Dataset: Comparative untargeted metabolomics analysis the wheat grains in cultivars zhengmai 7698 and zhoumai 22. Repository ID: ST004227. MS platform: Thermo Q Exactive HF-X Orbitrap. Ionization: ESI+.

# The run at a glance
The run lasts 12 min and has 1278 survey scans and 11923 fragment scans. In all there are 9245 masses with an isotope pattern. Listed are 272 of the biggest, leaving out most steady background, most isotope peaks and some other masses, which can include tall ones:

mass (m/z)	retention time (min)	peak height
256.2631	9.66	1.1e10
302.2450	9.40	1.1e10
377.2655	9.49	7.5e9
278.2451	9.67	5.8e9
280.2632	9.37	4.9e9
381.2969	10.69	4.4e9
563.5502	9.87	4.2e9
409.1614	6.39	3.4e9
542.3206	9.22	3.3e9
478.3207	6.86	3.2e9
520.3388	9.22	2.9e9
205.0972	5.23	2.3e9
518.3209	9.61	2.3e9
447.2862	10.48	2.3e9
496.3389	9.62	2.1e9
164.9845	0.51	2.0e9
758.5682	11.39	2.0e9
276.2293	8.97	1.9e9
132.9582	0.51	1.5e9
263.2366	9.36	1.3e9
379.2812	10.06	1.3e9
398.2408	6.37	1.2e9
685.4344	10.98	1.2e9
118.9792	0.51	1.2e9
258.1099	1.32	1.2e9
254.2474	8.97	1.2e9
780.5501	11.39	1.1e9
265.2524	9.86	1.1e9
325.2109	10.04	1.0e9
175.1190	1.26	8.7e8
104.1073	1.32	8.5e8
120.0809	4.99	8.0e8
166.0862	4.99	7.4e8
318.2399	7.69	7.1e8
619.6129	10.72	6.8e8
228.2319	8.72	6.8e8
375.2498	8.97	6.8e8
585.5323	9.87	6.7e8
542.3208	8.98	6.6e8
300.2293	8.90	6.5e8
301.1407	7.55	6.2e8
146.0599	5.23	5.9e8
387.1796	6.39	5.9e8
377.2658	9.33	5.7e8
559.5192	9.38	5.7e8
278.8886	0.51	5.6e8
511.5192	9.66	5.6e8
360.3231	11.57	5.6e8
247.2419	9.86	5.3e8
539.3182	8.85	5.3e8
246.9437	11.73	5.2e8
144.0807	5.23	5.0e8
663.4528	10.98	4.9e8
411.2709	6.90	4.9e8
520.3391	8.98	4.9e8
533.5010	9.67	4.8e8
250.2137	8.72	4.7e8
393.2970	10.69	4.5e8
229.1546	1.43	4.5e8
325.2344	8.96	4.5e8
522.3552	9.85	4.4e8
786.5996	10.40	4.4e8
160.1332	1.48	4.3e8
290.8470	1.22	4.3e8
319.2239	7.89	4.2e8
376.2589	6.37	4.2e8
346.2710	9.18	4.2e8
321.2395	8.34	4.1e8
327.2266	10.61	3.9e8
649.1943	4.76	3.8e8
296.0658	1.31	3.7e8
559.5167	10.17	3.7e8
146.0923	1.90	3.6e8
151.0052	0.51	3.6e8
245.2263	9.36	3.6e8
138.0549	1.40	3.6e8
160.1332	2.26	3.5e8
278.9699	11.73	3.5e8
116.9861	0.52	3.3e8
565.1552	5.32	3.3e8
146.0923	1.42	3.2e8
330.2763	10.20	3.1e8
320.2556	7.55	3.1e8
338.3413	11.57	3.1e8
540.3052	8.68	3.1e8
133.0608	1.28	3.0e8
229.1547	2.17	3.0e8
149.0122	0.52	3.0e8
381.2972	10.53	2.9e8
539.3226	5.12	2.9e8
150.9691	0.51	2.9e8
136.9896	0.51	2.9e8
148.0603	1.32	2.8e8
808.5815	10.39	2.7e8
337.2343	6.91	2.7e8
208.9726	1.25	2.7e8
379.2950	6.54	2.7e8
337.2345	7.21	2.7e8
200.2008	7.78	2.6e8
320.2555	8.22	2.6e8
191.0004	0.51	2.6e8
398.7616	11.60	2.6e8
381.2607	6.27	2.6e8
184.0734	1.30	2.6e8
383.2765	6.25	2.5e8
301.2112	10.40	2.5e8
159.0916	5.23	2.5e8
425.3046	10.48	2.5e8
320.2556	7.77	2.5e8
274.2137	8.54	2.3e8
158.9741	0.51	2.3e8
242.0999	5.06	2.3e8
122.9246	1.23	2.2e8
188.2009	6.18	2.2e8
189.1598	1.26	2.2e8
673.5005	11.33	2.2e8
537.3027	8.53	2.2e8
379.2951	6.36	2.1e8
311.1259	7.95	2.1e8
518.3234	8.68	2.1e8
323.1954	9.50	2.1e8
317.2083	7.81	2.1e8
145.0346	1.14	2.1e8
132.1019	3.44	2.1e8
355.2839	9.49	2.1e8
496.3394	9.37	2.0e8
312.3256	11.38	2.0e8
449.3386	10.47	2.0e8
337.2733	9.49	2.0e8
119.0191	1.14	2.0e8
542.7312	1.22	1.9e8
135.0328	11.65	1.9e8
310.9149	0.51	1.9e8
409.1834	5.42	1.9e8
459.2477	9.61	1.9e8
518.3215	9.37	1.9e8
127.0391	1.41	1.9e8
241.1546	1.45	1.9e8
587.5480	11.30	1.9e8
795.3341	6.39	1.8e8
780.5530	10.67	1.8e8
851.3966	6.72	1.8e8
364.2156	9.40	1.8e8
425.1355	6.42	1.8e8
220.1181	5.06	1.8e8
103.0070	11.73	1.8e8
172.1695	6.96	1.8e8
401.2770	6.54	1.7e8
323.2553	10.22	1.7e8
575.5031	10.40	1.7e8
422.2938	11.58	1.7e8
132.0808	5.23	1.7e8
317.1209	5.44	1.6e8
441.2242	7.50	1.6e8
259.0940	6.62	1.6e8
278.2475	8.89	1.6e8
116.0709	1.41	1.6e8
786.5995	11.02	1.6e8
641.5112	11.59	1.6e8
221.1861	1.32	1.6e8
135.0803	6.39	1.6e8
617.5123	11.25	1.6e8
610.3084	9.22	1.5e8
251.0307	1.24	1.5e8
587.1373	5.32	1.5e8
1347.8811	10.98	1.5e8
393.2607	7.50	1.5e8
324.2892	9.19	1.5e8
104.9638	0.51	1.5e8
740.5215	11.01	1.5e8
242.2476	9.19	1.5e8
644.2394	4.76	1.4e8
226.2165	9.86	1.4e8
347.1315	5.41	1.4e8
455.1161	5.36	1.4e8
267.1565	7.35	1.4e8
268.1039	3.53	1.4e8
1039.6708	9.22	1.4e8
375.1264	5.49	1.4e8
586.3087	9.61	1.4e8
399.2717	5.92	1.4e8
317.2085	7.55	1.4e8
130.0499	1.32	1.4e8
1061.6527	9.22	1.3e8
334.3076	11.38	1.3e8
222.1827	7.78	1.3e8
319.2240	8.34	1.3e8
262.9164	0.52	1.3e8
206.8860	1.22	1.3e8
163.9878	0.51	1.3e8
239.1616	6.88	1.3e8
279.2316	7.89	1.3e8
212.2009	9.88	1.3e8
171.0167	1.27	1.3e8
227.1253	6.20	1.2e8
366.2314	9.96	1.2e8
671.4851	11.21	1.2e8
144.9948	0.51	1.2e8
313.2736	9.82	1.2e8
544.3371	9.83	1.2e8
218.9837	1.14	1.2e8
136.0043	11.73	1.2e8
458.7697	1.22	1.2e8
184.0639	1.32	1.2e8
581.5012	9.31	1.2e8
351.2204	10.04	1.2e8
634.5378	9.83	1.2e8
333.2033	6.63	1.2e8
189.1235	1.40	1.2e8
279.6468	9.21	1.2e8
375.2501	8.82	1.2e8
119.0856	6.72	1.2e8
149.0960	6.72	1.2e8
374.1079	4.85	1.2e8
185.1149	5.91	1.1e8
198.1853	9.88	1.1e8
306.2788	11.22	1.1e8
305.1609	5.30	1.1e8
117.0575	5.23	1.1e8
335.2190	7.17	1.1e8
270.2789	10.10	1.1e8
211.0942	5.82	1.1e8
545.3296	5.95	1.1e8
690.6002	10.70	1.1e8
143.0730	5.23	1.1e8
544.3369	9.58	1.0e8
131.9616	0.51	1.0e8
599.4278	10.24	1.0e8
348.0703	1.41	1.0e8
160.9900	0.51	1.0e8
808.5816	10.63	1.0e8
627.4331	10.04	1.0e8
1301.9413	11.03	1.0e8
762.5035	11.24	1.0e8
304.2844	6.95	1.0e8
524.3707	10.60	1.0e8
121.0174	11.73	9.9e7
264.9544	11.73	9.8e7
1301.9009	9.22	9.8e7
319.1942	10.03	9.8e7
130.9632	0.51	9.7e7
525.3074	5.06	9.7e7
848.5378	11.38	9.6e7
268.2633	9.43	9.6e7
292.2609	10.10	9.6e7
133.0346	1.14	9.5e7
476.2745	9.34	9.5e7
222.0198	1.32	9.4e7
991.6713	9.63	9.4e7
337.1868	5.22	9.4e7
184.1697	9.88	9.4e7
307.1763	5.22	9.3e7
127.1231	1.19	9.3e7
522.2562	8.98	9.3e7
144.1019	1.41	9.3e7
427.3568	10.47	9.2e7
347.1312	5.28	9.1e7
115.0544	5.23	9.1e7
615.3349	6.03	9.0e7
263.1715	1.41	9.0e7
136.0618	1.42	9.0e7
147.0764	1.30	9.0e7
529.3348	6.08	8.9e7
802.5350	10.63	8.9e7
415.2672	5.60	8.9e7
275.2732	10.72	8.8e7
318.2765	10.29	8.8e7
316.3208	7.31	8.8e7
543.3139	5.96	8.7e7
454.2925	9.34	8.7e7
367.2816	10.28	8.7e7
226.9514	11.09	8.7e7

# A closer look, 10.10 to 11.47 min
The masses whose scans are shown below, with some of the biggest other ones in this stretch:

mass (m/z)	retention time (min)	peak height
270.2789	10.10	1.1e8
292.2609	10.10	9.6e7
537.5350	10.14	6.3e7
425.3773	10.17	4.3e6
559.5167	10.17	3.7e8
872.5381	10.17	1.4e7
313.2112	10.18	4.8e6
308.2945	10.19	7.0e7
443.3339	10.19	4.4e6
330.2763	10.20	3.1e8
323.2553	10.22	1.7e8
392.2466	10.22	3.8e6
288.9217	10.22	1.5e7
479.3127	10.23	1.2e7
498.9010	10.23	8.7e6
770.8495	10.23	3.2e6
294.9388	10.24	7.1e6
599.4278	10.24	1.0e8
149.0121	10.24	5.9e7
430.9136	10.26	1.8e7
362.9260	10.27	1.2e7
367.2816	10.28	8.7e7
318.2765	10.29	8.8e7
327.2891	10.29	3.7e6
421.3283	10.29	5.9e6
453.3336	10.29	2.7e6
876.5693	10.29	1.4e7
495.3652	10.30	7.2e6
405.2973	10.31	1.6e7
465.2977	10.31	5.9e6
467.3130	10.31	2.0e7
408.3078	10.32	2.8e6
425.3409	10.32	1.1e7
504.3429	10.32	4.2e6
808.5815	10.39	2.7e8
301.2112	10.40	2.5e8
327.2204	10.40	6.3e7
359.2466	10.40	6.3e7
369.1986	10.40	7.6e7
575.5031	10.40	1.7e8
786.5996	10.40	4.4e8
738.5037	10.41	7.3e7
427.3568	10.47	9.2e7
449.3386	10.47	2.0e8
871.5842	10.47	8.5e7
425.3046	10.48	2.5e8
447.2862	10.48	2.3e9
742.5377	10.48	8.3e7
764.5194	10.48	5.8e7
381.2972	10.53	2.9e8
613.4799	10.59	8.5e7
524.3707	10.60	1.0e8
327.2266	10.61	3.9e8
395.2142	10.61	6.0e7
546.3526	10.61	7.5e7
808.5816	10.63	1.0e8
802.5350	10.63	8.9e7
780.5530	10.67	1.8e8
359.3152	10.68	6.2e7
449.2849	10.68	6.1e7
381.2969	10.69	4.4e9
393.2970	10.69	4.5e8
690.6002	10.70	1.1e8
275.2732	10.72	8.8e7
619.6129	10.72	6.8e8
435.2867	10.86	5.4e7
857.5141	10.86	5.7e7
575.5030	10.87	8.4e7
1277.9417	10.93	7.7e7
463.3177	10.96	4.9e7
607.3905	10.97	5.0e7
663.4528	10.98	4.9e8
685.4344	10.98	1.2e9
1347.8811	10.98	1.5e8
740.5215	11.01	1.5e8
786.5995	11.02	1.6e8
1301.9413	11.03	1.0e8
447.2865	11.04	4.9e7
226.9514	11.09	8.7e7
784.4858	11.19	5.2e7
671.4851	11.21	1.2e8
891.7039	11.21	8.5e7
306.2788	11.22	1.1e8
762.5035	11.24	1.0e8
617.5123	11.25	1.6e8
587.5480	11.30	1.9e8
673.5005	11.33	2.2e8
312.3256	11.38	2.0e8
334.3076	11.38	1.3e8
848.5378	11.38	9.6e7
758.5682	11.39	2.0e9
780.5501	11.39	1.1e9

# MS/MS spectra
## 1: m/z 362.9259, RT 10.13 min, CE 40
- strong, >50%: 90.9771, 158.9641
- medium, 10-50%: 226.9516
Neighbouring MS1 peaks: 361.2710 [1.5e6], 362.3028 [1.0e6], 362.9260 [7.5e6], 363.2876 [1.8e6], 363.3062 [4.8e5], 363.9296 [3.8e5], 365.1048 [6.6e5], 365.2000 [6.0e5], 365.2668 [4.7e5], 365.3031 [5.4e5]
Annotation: Reads as salt cluster ion.

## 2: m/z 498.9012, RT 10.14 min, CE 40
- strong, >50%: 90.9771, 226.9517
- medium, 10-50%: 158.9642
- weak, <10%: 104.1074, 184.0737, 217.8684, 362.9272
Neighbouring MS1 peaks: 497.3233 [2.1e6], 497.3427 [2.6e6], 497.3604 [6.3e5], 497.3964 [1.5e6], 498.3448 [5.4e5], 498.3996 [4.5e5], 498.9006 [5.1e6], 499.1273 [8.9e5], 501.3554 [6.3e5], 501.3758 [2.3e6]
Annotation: Reads as salt cluster ion.

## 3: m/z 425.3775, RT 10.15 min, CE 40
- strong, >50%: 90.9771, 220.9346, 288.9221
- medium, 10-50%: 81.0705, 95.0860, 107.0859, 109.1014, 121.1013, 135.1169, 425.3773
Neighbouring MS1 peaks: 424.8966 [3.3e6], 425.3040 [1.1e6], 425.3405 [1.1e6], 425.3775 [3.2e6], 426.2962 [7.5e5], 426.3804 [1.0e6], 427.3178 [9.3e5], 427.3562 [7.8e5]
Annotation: Assigned ions: 121.1013 C9H13+, 95.0860 C7H11+, 81.0705 C6H9+. Ion formula C30H49O+; adduct and structure open. Much of the strong signal is not assigned to this ion. The spectrum may be mixed.

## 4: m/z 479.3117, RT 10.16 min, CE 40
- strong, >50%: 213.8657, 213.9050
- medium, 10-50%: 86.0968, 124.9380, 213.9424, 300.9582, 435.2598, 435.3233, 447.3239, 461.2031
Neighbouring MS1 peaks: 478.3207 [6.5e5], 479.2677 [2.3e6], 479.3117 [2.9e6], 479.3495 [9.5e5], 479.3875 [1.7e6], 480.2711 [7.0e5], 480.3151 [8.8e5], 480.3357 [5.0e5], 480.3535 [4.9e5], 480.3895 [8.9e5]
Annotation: Small ions: 86.0968 C5H12N+. Often a marker: 86.0968 (leucine or isoleucine immonium); isomers are possible. The spectrum may be mixed.

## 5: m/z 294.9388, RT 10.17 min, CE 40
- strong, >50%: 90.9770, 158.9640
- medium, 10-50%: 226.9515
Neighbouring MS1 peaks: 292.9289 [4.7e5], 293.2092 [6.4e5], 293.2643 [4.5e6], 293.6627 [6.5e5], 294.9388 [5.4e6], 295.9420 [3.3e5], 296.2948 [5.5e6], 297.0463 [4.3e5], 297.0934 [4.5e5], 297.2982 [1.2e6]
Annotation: Reads as salt cluster ion.

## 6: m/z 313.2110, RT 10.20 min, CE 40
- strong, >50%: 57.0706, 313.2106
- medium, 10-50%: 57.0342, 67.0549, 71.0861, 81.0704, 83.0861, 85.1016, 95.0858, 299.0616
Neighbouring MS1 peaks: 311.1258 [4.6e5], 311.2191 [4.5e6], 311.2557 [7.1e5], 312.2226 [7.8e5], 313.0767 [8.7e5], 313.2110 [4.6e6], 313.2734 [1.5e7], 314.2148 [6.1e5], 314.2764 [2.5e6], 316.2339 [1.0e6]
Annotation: Fragments: 85.1016 C6H13+, 71.0861 C5H11+, 57.0706 C4H9+. Best ion formula, uncertain: C16H29N2O4+. The spectrum may be mixed.

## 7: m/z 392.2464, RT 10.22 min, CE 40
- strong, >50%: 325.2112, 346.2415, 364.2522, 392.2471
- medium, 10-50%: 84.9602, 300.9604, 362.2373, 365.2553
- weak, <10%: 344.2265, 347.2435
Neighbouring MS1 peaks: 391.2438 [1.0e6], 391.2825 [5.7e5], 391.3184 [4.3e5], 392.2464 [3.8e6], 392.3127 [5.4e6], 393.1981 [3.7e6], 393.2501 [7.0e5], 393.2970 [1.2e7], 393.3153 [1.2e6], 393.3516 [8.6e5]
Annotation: Precursor loses CO to 364.2522, CH2O2 to 346.2415. The spectrum may be mixed.

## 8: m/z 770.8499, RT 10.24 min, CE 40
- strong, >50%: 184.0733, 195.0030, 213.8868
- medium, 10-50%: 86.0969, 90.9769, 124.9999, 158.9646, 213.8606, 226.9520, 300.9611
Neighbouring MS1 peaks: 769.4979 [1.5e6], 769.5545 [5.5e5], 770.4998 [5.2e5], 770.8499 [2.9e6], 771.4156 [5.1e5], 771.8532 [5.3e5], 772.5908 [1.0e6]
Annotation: Small ions: 86.0969 C5H12N+.

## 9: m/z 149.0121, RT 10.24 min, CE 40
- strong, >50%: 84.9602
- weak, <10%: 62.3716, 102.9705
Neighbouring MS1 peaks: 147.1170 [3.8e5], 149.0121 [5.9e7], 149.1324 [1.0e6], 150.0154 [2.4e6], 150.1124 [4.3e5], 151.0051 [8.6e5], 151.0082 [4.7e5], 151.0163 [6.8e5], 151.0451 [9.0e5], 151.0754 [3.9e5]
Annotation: Likely calcium adduct ion: CaC3H9O4+. This scan alone may not settle the call.

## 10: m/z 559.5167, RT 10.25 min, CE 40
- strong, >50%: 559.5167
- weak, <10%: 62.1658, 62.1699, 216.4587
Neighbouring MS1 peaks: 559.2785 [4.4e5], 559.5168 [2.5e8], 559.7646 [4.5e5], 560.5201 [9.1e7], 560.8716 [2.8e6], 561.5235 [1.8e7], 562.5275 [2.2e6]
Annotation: Ion formula C34H68N2NaO2+; adduct and structure open. Another ion of the same compound would help confirm this.

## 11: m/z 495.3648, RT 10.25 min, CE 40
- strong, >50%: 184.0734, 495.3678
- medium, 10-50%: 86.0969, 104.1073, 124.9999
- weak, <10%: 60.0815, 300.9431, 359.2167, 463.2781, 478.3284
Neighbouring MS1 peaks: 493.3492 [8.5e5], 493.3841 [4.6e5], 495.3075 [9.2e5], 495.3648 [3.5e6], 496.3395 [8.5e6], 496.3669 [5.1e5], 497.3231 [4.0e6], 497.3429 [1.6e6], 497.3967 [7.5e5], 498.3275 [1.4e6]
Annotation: Small ions: 104.1073 C5H14NO+, 86.0969 C5H12N+, 60.0815 C3H10N+. Often a marker: 104.1073 (choline); isomers are possible. Tentative formulas, best first: C23H52N4O5P+ 0.39.

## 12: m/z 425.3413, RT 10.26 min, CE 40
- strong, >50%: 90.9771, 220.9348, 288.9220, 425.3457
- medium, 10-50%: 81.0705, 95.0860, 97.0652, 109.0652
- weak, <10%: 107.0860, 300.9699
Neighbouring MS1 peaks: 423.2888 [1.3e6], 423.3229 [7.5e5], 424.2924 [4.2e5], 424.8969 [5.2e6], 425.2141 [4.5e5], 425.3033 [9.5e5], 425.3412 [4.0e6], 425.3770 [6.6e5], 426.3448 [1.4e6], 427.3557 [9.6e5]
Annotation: Small ions: 109.0652 C7H9O+, 107.0860 C8H11+, 97.0652 C6H9O+, 95.0860 C7H11+, 81.0705 C6H9+. The spectrum may be mixed.

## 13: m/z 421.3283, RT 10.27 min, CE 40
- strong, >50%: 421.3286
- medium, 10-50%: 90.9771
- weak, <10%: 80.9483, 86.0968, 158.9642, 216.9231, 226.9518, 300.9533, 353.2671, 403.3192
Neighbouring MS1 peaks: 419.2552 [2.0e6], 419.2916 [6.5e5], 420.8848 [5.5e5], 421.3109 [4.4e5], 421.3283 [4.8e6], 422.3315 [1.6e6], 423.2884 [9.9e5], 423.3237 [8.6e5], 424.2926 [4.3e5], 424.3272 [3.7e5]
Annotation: Precursor loses H2O to 403.3192, C5H8 to 353.2671. Small ions: 86.0968 C5H12N+.

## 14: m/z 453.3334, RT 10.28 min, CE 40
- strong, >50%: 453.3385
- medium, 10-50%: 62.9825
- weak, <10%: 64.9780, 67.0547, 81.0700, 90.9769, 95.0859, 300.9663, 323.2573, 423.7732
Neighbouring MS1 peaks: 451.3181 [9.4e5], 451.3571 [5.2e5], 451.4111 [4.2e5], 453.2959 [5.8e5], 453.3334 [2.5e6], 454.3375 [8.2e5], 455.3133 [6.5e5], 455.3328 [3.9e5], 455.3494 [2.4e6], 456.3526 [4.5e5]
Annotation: Small ions: 95.0859 C7H11+, 81.0700 C6H9+, 67.0547 C5H7+.

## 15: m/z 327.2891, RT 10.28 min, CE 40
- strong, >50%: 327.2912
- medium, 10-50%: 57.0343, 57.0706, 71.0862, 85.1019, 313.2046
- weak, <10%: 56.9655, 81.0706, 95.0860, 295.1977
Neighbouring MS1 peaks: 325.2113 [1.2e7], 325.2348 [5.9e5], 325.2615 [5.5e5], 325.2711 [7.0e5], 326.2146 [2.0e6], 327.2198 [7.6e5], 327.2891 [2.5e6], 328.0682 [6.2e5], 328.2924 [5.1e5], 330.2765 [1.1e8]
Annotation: Ion formula C20H39O3+; adduct and structure open. Likely class: Glycerolipids.

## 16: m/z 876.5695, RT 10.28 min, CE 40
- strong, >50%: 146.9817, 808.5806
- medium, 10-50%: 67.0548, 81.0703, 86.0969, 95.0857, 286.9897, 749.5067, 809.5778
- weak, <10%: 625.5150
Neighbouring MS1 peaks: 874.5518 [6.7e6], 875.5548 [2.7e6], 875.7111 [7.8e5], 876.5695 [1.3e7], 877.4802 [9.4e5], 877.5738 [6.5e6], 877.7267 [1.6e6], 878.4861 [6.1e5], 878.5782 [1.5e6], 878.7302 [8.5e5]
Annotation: Small ions: 95.0857 C7H11+, 86.0969 C5H12N+, 81.0703 C6H9+, 67.0548 C5H7+. Often a marker: 86.0969 (leucine or isoleucine immonium); isomers are possible.

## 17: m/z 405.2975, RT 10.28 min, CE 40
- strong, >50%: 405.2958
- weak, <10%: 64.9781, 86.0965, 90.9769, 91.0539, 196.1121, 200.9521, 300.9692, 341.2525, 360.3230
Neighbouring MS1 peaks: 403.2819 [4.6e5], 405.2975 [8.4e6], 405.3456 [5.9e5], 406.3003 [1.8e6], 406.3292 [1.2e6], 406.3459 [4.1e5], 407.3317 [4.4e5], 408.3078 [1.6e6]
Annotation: Small ions: 91.0539 C7H7+, 86.0965 C5H12N+.

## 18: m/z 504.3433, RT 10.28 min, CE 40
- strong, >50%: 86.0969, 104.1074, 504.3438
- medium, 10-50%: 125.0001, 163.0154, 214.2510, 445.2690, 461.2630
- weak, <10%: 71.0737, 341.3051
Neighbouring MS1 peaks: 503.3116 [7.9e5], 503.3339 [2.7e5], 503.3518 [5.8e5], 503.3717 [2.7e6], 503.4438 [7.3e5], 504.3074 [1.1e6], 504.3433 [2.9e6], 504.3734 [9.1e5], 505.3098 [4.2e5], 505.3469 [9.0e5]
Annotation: Best ion formula, uncertain: C26H51NO6P+. Likely class: Glycerophospholipids. This scan alone may not settle the call.

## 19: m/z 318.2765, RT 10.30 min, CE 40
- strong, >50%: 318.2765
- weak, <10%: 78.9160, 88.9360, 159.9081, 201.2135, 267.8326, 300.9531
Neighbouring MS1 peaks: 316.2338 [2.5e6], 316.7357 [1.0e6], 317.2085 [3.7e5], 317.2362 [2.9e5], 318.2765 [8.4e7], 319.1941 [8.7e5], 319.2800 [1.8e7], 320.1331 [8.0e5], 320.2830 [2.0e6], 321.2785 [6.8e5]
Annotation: Ion formula C19H37NNaO+; adduct and structure open. Another ion of the same compound would help confirm this.

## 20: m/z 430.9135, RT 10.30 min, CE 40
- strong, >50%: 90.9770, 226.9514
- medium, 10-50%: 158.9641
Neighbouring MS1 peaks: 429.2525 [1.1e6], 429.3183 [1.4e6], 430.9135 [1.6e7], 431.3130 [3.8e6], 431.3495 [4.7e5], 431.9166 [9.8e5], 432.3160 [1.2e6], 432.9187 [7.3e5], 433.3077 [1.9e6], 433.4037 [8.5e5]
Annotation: Reads as salt cluster ion.

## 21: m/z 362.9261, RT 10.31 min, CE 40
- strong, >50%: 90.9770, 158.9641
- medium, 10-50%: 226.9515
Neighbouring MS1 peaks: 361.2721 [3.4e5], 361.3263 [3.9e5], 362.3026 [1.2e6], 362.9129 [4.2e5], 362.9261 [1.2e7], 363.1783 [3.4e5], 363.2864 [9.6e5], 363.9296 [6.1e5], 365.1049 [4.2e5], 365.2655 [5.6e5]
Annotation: Reads as salt cluster ion.

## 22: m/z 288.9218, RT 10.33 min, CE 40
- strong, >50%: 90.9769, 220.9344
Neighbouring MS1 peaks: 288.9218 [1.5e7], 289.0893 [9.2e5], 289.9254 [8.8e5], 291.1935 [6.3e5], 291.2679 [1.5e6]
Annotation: Reads as inorganic or metal-containing ion.

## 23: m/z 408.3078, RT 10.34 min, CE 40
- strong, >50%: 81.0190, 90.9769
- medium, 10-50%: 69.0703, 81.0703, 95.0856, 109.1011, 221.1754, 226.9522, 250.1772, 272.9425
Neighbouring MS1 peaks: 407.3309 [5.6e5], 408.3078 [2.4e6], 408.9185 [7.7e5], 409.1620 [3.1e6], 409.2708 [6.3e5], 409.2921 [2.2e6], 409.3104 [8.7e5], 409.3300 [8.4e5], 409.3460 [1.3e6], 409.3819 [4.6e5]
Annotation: Small ions: 109.1011 C8H13+, 95.0856 C7H11+, 81.0703 C6H9+, 69.0703 C5H9+.

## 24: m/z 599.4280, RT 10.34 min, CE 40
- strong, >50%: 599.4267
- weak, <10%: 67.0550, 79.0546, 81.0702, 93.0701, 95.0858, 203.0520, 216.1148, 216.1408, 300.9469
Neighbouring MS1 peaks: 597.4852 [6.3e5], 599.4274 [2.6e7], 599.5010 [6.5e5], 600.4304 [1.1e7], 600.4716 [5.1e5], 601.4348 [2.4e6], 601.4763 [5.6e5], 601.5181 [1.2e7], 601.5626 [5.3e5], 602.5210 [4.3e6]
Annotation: Tentatively Daucosterol, CCC(CCC(C)C1CCC2C3CC=C4CC(OC5OC(CO)C(O)C(O)C5O)CCC4(C)C3CCC12C)C(C)C or a related isomer (C35H60O6, [M+Na]+). This scan alone may not settle the call.
Ranked candidates for C35H60O6 [M+Na]+:
- Daucosterol, CCC(CCC(C)C1CCC2C3CC=C4CC(OC5OC(CO)C(O)C(O)C5O)CCC4(C)C3CCC12C)C(C)C 21%
- something else 79%

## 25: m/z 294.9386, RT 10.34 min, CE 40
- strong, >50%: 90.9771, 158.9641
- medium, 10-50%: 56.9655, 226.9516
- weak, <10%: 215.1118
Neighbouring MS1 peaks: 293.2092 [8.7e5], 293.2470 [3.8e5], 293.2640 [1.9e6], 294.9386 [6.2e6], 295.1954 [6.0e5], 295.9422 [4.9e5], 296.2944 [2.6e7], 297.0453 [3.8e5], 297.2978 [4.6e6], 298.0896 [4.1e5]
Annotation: Reads as salt cluster ion.

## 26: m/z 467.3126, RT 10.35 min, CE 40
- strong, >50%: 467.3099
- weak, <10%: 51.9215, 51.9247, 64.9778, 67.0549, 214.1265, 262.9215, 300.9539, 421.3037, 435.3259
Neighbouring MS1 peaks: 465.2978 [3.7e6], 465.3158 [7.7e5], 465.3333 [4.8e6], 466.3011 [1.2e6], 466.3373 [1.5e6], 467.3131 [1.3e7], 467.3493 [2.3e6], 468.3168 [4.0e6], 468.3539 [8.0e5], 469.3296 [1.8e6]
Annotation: Small ions: 67.0549 C5H7+.

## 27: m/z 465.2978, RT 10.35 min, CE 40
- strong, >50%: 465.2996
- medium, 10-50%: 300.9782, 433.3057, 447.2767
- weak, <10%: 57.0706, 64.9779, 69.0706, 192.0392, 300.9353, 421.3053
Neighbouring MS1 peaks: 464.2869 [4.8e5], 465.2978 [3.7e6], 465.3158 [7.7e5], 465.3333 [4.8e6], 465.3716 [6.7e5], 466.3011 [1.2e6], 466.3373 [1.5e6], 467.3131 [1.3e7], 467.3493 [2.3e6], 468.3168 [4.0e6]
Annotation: Best ion formula, uncertain: C28H42NaO4+. Another ion of the same compound would help confirm this. The spectrum may be mixed.

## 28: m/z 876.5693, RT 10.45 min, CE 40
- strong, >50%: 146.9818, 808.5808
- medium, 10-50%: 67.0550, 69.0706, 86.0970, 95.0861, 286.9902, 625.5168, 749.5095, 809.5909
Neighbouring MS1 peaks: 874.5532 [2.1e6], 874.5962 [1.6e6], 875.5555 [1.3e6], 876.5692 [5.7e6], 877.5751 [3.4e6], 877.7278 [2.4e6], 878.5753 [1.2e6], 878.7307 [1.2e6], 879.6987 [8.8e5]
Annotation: Small ions: 95.0861 C7H11+, 86.0970 C5H12N+, 69.0706 C5H9+, 67.0550 C5H7+. Often a marker: 86.0970 (leucine or isoleucine immonium); isomers are possible.

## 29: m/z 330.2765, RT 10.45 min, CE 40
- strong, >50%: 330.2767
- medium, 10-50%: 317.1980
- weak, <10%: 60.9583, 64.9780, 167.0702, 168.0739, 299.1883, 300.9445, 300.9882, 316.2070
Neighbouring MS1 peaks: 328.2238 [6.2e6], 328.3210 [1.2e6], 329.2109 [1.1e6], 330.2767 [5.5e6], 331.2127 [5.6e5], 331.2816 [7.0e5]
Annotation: Ion formula C20H37NNaO+; adduct and structure open. Another ion of the same compound would help confirm this.

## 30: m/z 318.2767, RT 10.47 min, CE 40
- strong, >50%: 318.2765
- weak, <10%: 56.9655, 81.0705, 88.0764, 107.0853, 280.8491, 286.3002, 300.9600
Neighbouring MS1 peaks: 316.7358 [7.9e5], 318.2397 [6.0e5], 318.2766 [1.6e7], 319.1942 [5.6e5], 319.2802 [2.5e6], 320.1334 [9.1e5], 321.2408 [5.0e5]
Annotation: Ion formula C19H37NNaO+; adduct and structure open. Another ion of the same compound would help confirm this.

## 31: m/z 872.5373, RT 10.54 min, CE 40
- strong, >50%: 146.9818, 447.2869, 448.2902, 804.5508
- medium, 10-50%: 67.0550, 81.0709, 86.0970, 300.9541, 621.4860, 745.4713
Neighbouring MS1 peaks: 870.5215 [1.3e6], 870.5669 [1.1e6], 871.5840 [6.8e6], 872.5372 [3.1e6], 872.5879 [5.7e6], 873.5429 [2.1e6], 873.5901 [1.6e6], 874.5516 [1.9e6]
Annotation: Small ions: 86.0970 C5H12N+, 67.0550 C5H7+. The spectrum may be mixed.

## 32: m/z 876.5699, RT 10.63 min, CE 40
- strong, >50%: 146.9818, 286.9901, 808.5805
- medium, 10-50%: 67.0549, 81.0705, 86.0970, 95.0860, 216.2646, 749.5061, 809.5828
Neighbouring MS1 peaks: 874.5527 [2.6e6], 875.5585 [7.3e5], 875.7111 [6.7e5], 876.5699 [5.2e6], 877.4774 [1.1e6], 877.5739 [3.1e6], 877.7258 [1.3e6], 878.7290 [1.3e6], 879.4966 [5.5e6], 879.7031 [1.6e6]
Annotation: Small ions: 95.0860 C7H11+, 86.0970 C5H12N+, 81.0705 C6H9+, 67.0549 C5H7+. Often a marker: 86.0970 (leucine or isoleucine immonium); isomers are possible.

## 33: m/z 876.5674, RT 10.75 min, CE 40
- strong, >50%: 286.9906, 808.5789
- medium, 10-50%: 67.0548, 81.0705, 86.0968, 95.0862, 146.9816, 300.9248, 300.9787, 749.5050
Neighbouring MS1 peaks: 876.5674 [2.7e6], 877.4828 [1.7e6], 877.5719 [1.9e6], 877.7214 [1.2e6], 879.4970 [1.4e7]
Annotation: Small ions: 95.0862 C7H11+, 86.0968 C5H12N+, 81.0705 C6H9+, 67.0548 C5H7+.

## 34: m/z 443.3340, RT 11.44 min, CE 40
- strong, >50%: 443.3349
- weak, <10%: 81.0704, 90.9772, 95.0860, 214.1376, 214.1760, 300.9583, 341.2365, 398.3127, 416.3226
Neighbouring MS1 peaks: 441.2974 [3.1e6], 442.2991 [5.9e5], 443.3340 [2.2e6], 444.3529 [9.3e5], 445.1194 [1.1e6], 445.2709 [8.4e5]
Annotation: Precursor loses CH3NO to 398.3127. Small ions: 95.0860 C7H11+, 81.0704 C6H9+.

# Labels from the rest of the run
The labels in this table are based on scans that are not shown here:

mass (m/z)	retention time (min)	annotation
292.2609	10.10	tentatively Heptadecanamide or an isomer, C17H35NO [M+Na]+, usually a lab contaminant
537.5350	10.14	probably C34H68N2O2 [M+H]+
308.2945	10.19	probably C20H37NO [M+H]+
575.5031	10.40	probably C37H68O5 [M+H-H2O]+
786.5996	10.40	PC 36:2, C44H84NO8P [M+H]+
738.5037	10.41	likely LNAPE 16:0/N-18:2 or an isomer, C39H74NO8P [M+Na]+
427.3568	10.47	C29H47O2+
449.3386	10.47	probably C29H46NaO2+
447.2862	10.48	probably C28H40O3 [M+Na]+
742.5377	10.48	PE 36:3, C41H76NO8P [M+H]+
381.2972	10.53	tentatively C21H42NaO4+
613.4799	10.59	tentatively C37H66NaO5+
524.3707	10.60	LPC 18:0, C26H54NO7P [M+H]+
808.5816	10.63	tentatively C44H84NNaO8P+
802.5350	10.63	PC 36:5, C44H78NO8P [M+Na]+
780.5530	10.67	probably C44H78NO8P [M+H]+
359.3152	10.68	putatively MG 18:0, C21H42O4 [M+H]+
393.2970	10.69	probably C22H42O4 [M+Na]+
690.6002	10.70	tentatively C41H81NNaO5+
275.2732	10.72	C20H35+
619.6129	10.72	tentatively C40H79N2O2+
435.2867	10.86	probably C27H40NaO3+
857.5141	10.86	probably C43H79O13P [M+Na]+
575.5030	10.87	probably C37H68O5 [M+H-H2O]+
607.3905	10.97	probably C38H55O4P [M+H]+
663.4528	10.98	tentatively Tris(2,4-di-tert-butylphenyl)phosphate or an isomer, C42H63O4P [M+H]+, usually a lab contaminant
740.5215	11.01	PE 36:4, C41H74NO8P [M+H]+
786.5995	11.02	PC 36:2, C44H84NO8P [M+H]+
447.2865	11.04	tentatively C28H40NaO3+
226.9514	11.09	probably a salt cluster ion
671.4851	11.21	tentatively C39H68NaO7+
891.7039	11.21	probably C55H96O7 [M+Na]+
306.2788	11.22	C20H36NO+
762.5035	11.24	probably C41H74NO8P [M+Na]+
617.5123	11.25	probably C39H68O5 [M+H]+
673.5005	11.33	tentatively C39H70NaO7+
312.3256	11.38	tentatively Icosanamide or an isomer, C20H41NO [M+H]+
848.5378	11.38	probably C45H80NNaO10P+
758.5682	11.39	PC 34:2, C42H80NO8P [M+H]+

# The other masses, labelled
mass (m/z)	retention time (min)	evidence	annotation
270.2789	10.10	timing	probably [M+H]+ of the molecule that gives 292.2609 (tentatively Heptadecanamide or an isomer), usually a lab contaminant
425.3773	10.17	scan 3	probably C30H49O+ (the spectrum may be mixed)
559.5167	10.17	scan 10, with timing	probably [M+Na]+ of the molecule that gives 537.5350 (C34H68N2O2)
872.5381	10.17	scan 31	unassigned
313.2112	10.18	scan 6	tentatively C16H29N2O4+ (the spectrum may be mixed)
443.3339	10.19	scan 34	unassigned
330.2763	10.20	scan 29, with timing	probably [M+Na]+ of the molecule that gives 308.2945 (C20H37NO)
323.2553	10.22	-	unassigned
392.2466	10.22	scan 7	unassigned
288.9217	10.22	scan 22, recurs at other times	probably an inorganic or metal-containing ion (perhaps background, or a peak's tail)
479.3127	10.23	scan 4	unassigned
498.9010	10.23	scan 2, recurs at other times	probably a salt cluster ion (perhaps background, or a peak's tail)
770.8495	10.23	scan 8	unassigned
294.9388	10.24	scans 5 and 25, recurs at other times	probably a salt cluster ion (perhaps background, or a peak's tail)
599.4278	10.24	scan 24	tentatively Daucosterol or an isomer, C35H60O6 [M+Na]+
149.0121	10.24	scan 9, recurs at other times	probably a calcium adduct ion (perhaps background, or a peak's tail)
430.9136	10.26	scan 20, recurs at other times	probably a salt cluster ion (perhaps background, or a peak's tail)
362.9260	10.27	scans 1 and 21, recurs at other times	probably a salt cluster ion (perhaps background, or a peak's tail)
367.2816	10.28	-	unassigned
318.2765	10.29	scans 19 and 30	probably C19H37NNaO+
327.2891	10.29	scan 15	C20H39O3+
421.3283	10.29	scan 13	unassigned
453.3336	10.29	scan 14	unassigned
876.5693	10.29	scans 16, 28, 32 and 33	unassigned
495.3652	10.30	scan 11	unassigned
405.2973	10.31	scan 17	unassigned
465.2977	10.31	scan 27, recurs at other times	tentatively C28H42NaO4+ (the spectrum may be mixed) (perhaps background, or a peak's tail)
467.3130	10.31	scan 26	unassigned
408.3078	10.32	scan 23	unassigned
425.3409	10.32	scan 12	unassigned
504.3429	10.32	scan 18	tentatively C26H51NO6P+
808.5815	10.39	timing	probably [M+Na]+ of the molecule that gives 786.5996 (PC 36:2)
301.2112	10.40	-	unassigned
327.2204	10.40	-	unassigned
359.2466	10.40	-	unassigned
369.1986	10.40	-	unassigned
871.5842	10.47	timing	probably [2M+Na]+ of the molecule that gives 447.2862 (C28H40O3)
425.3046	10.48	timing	probably [M+H]+ of the molecule that gives 447.2862 (C28H40O3)
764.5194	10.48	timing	probably [M+Na]+ of the molecule that gives 742.5377 (PE 36:3)
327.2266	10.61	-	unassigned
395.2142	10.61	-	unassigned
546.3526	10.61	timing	probably [M+Na]+ of the molecule that gives 524.3707 (LPC 18:0)
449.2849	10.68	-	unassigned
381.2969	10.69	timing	probably [M+Na]+ of the molecule that gives 359.3152 (putatively MG 18:0)
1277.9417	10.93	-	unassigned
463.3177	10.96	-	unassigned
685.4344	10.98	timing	probably [M+Na]+ of the molecule that gives 663.4528 (tentatively Tris(2,4-di-tert-butylphenyl)phosphate or an isomer), usually a lab contaminant
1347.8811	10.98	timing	probably [2M+Na]+ of the molecule that gives 663.4528 (tentatively Tris(2,4-di-tert-butylphenyl)phosphate or an isomer), usually a lab contaminant
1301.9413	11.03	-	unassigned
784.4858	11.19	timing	probably [M+2Na-H]+ of the molecule that gives 762.5035 (C41H74NO8P)
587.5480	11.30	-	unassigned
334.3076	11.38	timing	probably [M+Na]+ of the molecule that gives 312.3256 (tentatively Icosanamide or an isomer)
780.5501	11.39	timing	probably [M+Na]+ of the molecule that gives 758.5682 (PC 34:2)

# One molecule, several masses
- At 10.10 min, 2 masses probably come from one molecule, tentatively Heptadecanamide or an isomer (C17H35NO), usually a lab contaminant: 292.2609 [M+Na]+ and 270.2789 [M+H]+.
- At 10.14 min, 2 masses probably come from one molecule, C34H68N2O2: 537.5350 [M+H]+ and 559.5167 [M+Na]+.
- At 10.19 min, 2 masses probably come from one molecule, C20H37NO: 308.2945 [M+H]+ and 330.2763 [M+Na]+.
- At 10.40 min, 2 masses probably come from one molecule, PC 36:2 (C44H84NO8P): 786.5996 [M+H]+ and 808.5815 [M+Na]+.
- At 10.48 min, 2 masses probably come from one molecule, PE 36:3 (C41H76NO8P): 742.5377 [M+H]+ and 764.5194 [M+Na]+.
- At 10.48 min, 3 masses probably come from one molecule, C28H40O3: 447.2862 [M+Na]+, 425.3046 [M+H]+ and 871.5842 [2M+Na]+.
- At 10.60 min, 2 masses probably come from one molecule, LPC 18:0 (C26H54NO7P): 524.3707 [M+H]+ and 546.3526 [M+Na]+.
- At 10.68 min, 2 masses probably come from one molecule, putatively MG 18:0 (C21H42O4): 359.3152 [M+H]+ and 381.2969 [M+Na]+.
- At 10.98 min, 3 masses probably come from one molecule, tentatively Tris(2,4-di-tert-butylphenyl)phosphate or an isomer (C42H63O4P), usually a lab contaminant: 663.4528 [M+H]+, 685.4344 [M+Na]+ and 1347.8811 [2M+Na]+.
- At 11.24 min, 2 masses probably come from one molecule, C41H74NO8P: 762.5035 [M+Na]+ and 784.4858 [M+2Na-H]+.
- At 11.38 min, 2 masses probably come from one molecule, tentatively Icosanamide or an isomer (C20H41NO): 312.3256 [M+H]+ and 334.3076 [M+Na]+.
- At 11.39 min, 2 masses probably come from one molecule, PC 34:2 (C42H80NO8P): 758.5682 [M+H]+ and 780.5501 [M+Na]+.